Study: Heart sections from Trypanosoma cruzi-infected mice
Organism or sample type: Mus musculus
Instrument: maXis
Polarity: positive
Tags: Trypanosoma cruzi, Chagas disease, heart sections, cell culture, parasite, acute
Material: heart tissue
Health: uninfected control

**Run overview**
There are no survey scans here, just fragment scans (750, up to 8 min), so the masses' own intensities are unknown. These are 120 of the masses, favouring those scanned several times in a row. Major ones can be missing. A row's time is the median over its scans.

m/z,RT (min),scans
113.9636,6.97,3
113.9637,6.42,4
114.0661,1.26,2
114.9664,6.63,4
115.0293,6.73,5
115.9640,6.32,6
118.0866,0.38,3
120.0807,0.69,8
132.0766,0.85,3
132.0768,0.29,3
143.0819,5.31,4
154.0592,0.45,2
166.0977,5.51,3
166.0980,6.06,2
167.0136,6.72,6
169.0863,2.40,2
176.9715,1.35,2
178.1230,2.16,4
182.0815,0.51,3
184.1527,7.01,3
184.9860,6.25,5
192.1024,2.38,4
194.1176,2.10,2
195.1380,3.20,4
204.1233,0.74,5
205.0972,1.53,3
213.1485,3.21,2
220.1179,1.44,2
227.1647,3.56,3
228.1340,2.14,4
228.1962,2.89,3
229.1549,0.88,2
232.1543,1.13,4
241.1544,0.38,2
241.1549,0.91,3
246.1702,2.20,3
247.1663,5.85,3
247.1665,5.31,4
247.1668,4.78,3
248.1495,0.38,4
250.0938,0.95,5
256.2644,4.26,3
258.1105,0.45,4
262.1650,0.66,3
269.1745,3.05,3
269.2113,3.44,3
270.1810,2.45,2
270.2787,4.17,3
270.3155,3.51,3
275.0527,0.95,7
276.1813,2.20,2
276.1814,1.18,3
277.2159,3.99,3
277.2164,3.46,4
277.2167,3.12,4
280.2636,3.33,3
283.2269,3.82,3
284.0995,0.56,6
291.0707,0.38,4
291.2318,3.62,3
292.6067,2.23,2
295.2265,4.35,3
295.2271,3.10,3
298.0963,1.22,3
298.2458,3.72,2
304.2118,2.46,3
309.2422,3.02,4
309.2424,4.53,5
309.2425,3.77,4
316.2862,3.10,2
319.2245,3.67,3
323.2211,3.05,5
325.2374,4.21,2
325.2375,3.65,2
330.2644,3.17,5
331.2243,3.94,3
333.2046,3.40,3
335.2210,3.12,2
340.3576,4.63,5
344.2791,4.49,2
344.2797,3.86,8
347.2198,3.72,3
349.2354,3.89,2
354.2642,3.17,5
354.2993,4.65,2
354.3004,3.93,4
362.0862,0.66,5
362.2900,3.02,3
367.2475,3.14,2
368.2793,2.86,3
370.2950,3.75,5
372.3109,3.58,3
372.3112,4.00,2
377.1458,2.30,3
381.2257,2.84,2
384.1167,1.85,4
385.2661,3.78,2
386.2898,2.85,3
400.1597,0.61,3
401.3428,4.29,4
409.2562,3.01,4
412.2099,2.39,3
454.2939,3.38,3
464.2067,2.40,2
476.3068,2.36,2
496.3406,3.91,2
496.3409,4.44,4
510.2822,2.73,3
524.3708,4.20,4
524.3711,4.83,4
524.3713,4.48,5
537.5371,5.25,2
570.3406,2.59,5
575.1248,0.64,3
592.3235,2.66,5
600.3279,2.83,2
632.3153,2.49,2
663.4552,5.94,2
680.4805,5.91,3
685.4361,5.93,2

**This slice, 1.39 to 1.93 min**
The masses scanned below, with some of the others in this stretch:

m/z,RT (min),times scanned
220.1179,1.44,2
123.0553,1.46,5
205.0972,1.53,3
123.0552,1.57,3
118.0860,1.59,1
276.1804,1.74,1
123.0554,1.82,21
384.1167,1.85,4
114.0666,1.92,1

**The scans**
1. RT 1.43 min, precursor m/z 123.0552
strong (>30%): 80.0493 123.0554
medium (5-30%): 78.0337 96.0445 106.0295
[M+H]+ of C6H6N2O: Nicotinamide, NC(=O)c1cccnc1. Class: Pyridines and derivatives.
Peak assignments:
  123.0554 = C6H7N2O+ (precursor)
  106.0295 = C6H4NO+
  96.0445 = C5H6NO+
  80.0493 = C5H6N+
  78.0337 = C5H4N+
Possible structures for C6H6N2O [M+H]+ (probability):
  Nicotinamide, NC(=O)c1cccnc1: 90%
  none of these: 10%

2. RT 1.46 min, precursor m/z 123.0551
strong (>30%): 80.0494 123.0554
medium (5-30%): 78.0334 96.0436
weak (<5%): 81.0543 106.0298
[M+H]+ of C6H6N2O: Nicotinamide, NC(=O)c1cccnc1. Class: Pyridines and derivatives.
Peak assignments:
  123.0554 = C6H7N2O+ (precursor)
  96.0436 = C5H6NO+
  80.0494 = C5H6N+
  78.0334 = C5H4N+
Possible structures for C6H6N2O [M+H]+ (probability):
  Nicotinamide, NC(=O)c1cccnc1: 91%
  none of these: 9%

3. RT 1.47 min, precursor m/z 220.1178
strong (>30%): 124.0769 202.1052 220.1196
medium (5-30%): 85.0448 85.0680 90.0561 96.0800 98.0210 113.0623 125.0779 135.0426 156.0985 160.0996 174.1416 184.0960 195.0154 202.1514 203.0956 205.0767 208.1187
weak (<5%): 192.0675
[M+H]+ of C9H17NO5; a weak lead is pantothenic acid, CC(C)(CO)C(O)C(=O)NCCC(=O)O or something close to it.
Peak assignments:
  220.1196 = C9H18NO5+ (precursor)
  202.1052 = C9H16NO4+
  184.0960 = C9H14NO3+
  135.0426 = C8H7O2+
  124.0769 = C7H10NO+
  96.0800 = C6H10N+
  90.0561 = C3H8NO2+
Possible structures for C9H17NO5 [M+H]+ (probability):
  pantothenic acid, CC(C)(CO)C(O)C(=O)NCCC(=O)O: 39%
  none of these: 61%

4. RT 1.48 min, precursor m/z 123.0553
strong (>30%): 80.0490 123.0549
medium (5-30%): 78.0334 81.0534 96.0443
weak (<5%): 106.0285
[M+H]+ of C6H6N2O: Nicotinamide, NC(=O)c1cccnc1. Class: Pyridines and derivatives.
Peak assignments:
  123.0549 = C6H7N2O+ (precursor)
  96.0443 = C5H6NO+
  80.0490 = C5H6N+
  78.0334 = C5H4N+
Possible structures for C6H6N2O [M+H]+ (probability):
  Nicotinamide, NC(=O)c1cccnc1: 91%
  none of these: 9%

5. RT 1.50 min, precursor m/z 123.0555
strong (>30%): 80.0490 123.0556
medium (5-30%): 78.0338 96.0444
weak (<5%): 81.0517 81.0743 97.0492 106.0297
[M+H]+ of C6H6N2O: Nicotinamide, NC(=O)c1cccnc1. Class: Pyridines and derivatives.
Peak assignments:
  123.0556 = C6H7N2O+ (precursor)
  106.0297 = C6H4NO+
  96.0444 = C5H6NO+
  80.0490 = C5H6N+
  78.0338 = C5H4N+
Possible structures for C6H6N2O [M+H]+ (probability):
  Nicotinamide, NC(=O)c1cccnc1: 91%
  none of these: 9%

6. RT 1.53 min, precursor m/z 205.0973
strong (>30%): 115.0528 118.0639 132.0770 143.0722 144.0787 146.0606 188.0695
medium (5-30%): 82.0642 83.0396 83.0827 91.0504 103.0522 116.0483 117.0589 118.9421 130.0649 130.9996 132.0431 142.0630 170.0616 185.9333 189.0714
The ion is C11H13N2O2+. Class: Indoles and derivatives.
Peak assignments:
  188.0695 = C11H10NO2+
  146.0606 = C9H8NO+
  132.0431 = C8H6NO+
  130.0649 = C9H8N+
  118.0639 = C8H8N+
  116.0483 = C8H6N+
  115.0528 = C9H7+
  91.0504 = C2H7N2O2+
  82.0642 = C5H8N+
Possible structures for C11H12N2O2 [M+H]+ (probability):
  Tryptophan, NC(Cc1c[nH]c2ccccc12)C(=O)O: 22%
  none of these: 78%

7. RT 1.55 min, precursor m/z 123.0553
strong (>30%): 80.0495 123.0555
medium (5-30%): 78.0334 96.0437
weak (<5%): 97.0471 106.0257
[M+H]+ of C6H6N2O: Nicotinamide, NC(=O)c1cccnc1. Class: Pyridines and derivatives.
Peak assignments:
  123.0555 = C6H7N2O+ (precursor)
  96.0437 = C5H6NO+
  80.0495 = C5H6N+
  78.0334 = C5H4N+
Possible structures for C6H6N2O [M+H]+ (probability):
  Nicotinamide, NC(=O)c1cccnc1: 90%
  none of these: 10%

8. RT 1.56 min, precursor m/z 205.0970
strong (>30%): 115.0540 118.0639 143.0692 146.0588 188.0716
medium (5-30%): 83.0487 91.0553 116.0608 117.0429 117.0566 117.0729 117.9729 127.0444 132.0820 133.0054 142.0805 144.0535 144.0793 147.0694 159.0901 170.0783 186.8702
Tentatively Tryptophan, NC(Cc1c[nH]c2ccccc12)C(=O)O (C11H12N2O2, [M+H]+). Class: Indoles and derivatives.
Peak assignments:
  188.0716 = C11H10NO2+
  159.0901 = C10H11N2+
  146.0588 = C9H8NO+
  144.0793 = C10H10N+
  132.0820 = C9H10N+
  118.0639 = C8H8N+
  115.0540 = C9H7+
  91.0553 = C7H7+
  83.0487 = C5H7O+
Possible structures for C11H12N2O2 [M+H]+ (probability):
  Tryptophan, NC(Cc1c[nH]c2ccccc12)C(=O)O: 58%
  none of these: 42%

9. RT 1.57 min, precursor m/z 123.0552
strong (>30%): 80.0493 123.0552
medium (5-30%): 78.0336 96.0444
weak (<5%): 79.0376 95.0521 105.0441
[M+H]+ of C6H6N2O: Nicotinamide, NC(=O)c1cccnc1. Class: Pyridines and derivatives.
Peak assignments:
  123.0552 = C6H7N2O+ (precursor)
  105.0441 = C6H5N2+
  96.0444 = C5H6NO+
  80.0493 = C5H6N+
  78.0336 = C5H4N+
Possible structures for C6H6N2O [M+H]+ (probability):
  Nicotinamide, NC(=O)c1cccnc1: 91%
  none of these: 9%

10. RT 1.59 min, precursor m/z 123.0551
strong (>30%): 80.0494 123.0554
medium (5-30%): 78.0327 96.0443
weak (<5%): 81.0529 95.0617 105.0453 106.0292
[M+H]+ of C6H6N2O: Nicotinamide, NC(=O)c1cccnc1. Class: Pyridines and derivatives.
Peak assignments:
  123.0554 = C6H7N2O+ (precursor)
  105.0453 = C6H5N2+
  96.0443 = C5H6NO+
  80.0494 = C5H6N+
  78.0327 = C5H4N+
Possible structures for C6H6N2O [M+H]+ (probability):
  Nicotinamide, NC(=O)c1cccnc1: 91%
  none of these: 9%

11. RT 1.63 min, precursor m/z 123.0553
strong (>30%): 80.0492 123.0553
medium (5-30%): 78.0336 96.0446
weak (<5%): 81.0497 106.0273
[M+H]+ of C6H6N2O: Nicotinamide, NC(=O)c1cccnc1. Class: Pyridines and derivatives.
Peak assignments:
  123.0553 = C6H7N2O+ (precursor)
  96.0446 = C5H6NO+
  80.0492 = C5H6N+
  78.0336 = C5H4N+
Possible structures for C6H6N2O [M+H]+ (probability):
  Nicotinamide, NC(=O)c1cccnc1: 91%
  none of these: 9%

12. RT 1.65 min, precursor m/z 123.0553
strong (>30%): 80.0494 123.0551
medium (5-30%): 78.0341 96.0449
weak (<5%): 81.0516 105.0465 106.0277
[M+H]+ of C6H6N2O: Nicotinamide, NC(=O)c1cccnc1. Class: Pyridines and derivatives.
Peak assignments:
  123.0551 = C6H7N2O+ (precursor)
  96.0449 = C5H6NO+
  80.0494 = C5H6N+
  78.0341 = C5H4N+
Possible structures for C6H6N2O [M+H]+ (probability):
  Nicotinamide, NC(=O)c1cccnc1: 91%
  none of these: 9%

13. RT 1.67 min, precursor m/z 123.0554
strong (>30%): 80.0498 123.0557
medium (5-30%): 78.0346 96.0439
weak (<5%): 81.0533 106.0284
[M+H]+ of C6H6N2O: Nicotinamide, NC(=O)c1cccnc1. Class: Pyridines and derivatives.
Peak assignments:
  123.0557 = C6H7N2O+ (precursor)
  96.0439 = C5H6NO+
  80.0498 = C5H6N+
  78.0346 = C5H4N+
Possible structures for C6H6N2O [M+H]+ (probability):
  Nicotinamide, NC(=O)c1cccnc1: 91%
  none of these: 9%

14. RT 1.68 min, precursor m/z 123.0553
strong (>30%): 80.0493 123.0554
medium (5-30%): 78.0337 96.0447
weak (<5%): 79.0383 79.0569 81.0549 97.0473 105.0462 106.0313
[M+H]+ of C6H6N2O: Nicotinamide, NC(=O)c1cccnc1. Class: Pyridines and derivatives.
Peak assignments:
  123.0554 = C6H7N2O+ (precursor)
  96.0447 = C5H6NO+
  80.0493 = C5H6N+
  78.0337 = C5H4N+
Possible structures for C6H6N2O [M+H]+ (probability):
  Nicotinamide, NC(=O)c1cccnc1: 91%
  none of these: 9%

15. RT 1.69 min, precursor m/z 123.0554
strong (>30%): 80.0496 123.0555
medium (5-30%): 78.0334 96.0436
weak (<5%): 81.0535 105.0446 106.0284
[M+H]+ of C6H6N2O: Nicotinamide, NC(=O)c1cccnc1. Class: Pyridines and derivatives.
Peak assignments:
  123.0555 = C6H7N2O+ (precursor)
  96.0436 = C5H6NO+
  80.0496 = C5H6N+
  78.0334 = C5H4N+
Possible structures for C6H6N2O [M+H]+ (probability):
  Nicotinamide, NC(=O)c1cccnc1: 91%
  none of these: 9%

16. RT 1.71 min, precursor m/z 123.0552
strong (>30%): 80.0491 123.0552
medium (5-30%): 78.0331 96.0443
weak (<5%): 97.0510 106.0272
[M+H]+ of C6H6N2O: Nicotinamide, NC(=O)c1cccnc1. Class: Pyridines and derivatives.
Peak assignments:
  123.0552 = C6H7N2O+ (precursor)
  106.0272 = C6H4NO+
  96.0443 = C5H6NO+
  80.0491 = C5H6N+
  78.0331 = C5H4N+
Possible structures for C6H6N2O [M+H]+ (probability):
  Nicotinamide, NC(=O)c1cccnc1: 91%
  none of these: 9%

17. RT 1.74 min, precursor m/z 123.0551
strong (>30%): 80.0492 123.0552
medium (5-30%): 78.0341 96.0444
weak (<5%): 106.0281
[M+H]+ of C6H6N2O: Nicotinamide, NC(=O)c1cccnc1. Class: Pyridines and derivatives.
Peak assignments:
  123.0552 = C6H7N2O+ (precursor)
  96.0444 = C5H6NO+
  80.0492 = C5H6N+
  78.0341 = C5H4N+
Possible structures for C6H6N2O [M+H]+ (probability):
  Nicotinamide, NC(=O)c1cccnc1: 90%
  none of these: 10%

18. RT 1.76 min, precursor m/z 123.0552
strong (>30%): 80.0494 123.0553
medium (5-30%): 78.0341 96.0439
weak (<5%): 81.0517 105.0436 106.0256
[M+H]+ of C6H6N2O: Nicotinamide, NC(=O)c1cccnc1. Class: Pyridines and derivatives.
Peak assignments:
  123.0553 = C6H7N2O+ (precursor)
  96.0439 = C5H6NO+
  80.0494 = C5H6N+
  78.0341 = C5H4N+
Possible structures for C6H6N2O [M+H]+ (probability):
  Nicotinamide, NC(=O)c1cccnc1: 91%
  none of these: 9%

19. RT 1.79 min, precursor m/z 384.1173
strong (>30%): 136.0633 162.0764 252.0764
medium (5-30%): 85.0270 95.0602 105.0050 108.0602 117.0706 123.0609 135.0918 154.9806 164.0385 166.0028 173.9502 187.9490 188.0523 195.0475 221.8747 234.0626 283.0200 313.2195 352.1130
[M+H]+ of C14H17N5O8; a weak lead is S-N6-succinyladenosine, O=C(O)CC(Nc1ncnc2c1ncn2C1OC(CO)C(O)C1O)C(=O)O or something close to it. Class: Purine nucleosides.
Peak assignments:
  283.0200 = C10H7N2O8+
  135.0918 = C8H11N2+
  117.0706 = C9H9+
  95.0602 = C5H7N2+
Possible structures for C14H17N5O8 [M+H]+ (probability):
  S-N6-succinyladenosine, O=C(O)CC(Nc1ncnc2c1ncn2C1OC(CO)C(O)C1O)C(=O)O: 43%
  none of these: 57%

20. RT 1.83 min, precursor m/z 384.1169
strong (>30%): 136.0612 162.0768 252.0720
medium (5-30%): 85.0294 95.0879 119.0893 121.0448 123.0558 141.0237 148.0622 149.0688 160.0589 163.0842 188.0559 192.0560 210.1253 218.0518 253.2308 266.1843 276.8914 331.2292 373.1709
Tentatively S-N6-succinyladenosine, O=C(O)CC(Nc1ncnc2c1ncn2C1OC(CO)C(O)C1O)C(=O)O (C14H17N5O8, [M+H]+). Class: Purine nucleosides.
Peak assignments:
  252.0720 = C9H10N5O4+
  218.0518 = C5H8N5O5+
  148.0622 = C6H6N5+
  123.0558 = C6H7N2O+
  85.0294 = C4H5O2+
Possible structures for C14H17N5O8 [M+H]+ (probability):
  S-N6-succinyladenosine, O=C(O)CC(Nc1ncnc2c1ncn2C1OC(CO)C(O)C1O)C(=O)O: 56%
  none of these: 44%

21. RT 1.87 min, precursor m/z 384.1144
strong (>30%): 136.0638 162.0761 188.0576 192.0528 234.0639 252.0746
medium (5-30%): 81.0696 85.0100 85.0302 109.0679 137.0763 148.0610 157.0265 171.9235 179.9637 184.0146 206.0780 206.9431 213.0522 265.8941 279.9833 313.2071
Tentatively S-N6-succinyladenosine, O=C(O)CC(Nc1ncnc2c1ncn2C1OC(CO)C(O)C1O)C(=O)O (C14H17N5O8, [M+H]+).
Peak assignments:
  213.0522 = C8H9N2O5+
  206.0780 = C6H12N3O5+
  188.0576 = C8H6N5O+
  81.0696 = C6H9+
Possible structures for C14H17N5O8 [M+H]+ (probability):
  S-N6-succinyladenosine, O=C(O)CC(Nc1ncnc2c1ncn2C1OC(CO)C(O)C1O)C(=O)O: 52%
  none of these: 48%

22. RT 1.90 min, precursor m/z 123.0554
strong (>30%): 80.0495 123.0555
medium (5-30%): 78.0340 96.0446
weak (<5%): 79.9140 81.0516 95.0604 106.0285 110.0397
[M+H]+ of C6H6N2O, probably Nicotinamide, NC(=O)c1cccnc1. Class: Pyridines and derivatives.
Peak assignments:
  123.0555 = C6H7N2O+ (precursor)
  106.0285 = C6H4NO+
  96.0446 = C5H6NO+
  80.0495 = C5H6N+
  78.0340 = C5H4N+
Possible structures for C6H6N2O [M+H]+ (probability):
  Nicotinamide, NC(=O)c1cccnc1: 90%
  none of these: 10%

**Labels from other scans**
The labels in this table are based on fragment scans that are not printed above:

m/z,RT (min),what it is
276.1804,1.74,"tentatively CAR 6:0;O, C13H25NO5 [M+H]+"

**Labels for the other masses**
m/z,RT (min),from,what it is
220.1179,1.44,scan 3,"tentatively pantothenic acid or an isomer, C9H17NO5 [M+H]+"
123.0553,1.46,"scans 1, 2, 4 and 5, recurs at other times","Nicotinamide, C6H6N2O [M+H]+ (perhaps background, or a peak's tail)"
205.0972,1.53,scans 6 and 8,"tentatively Tryptophan, C11H12N2O2 [M+H]+"
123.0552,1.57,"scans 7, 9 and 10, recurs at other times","Nicotinamide, C6H6N2O [M+H]+ (perhaps background, or a peak's tail)"
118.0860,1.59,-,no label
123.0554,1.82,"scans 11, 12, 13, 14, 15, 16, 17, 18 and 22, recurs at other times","Nicotinamide, C6H6N2O [M+H]+ (perhaps background, or a peak's tail)"
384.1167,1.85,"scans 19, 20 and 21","tentatively S-N6-succinyladenosine or an isomer, C14H17N5O8 [M+H]+"
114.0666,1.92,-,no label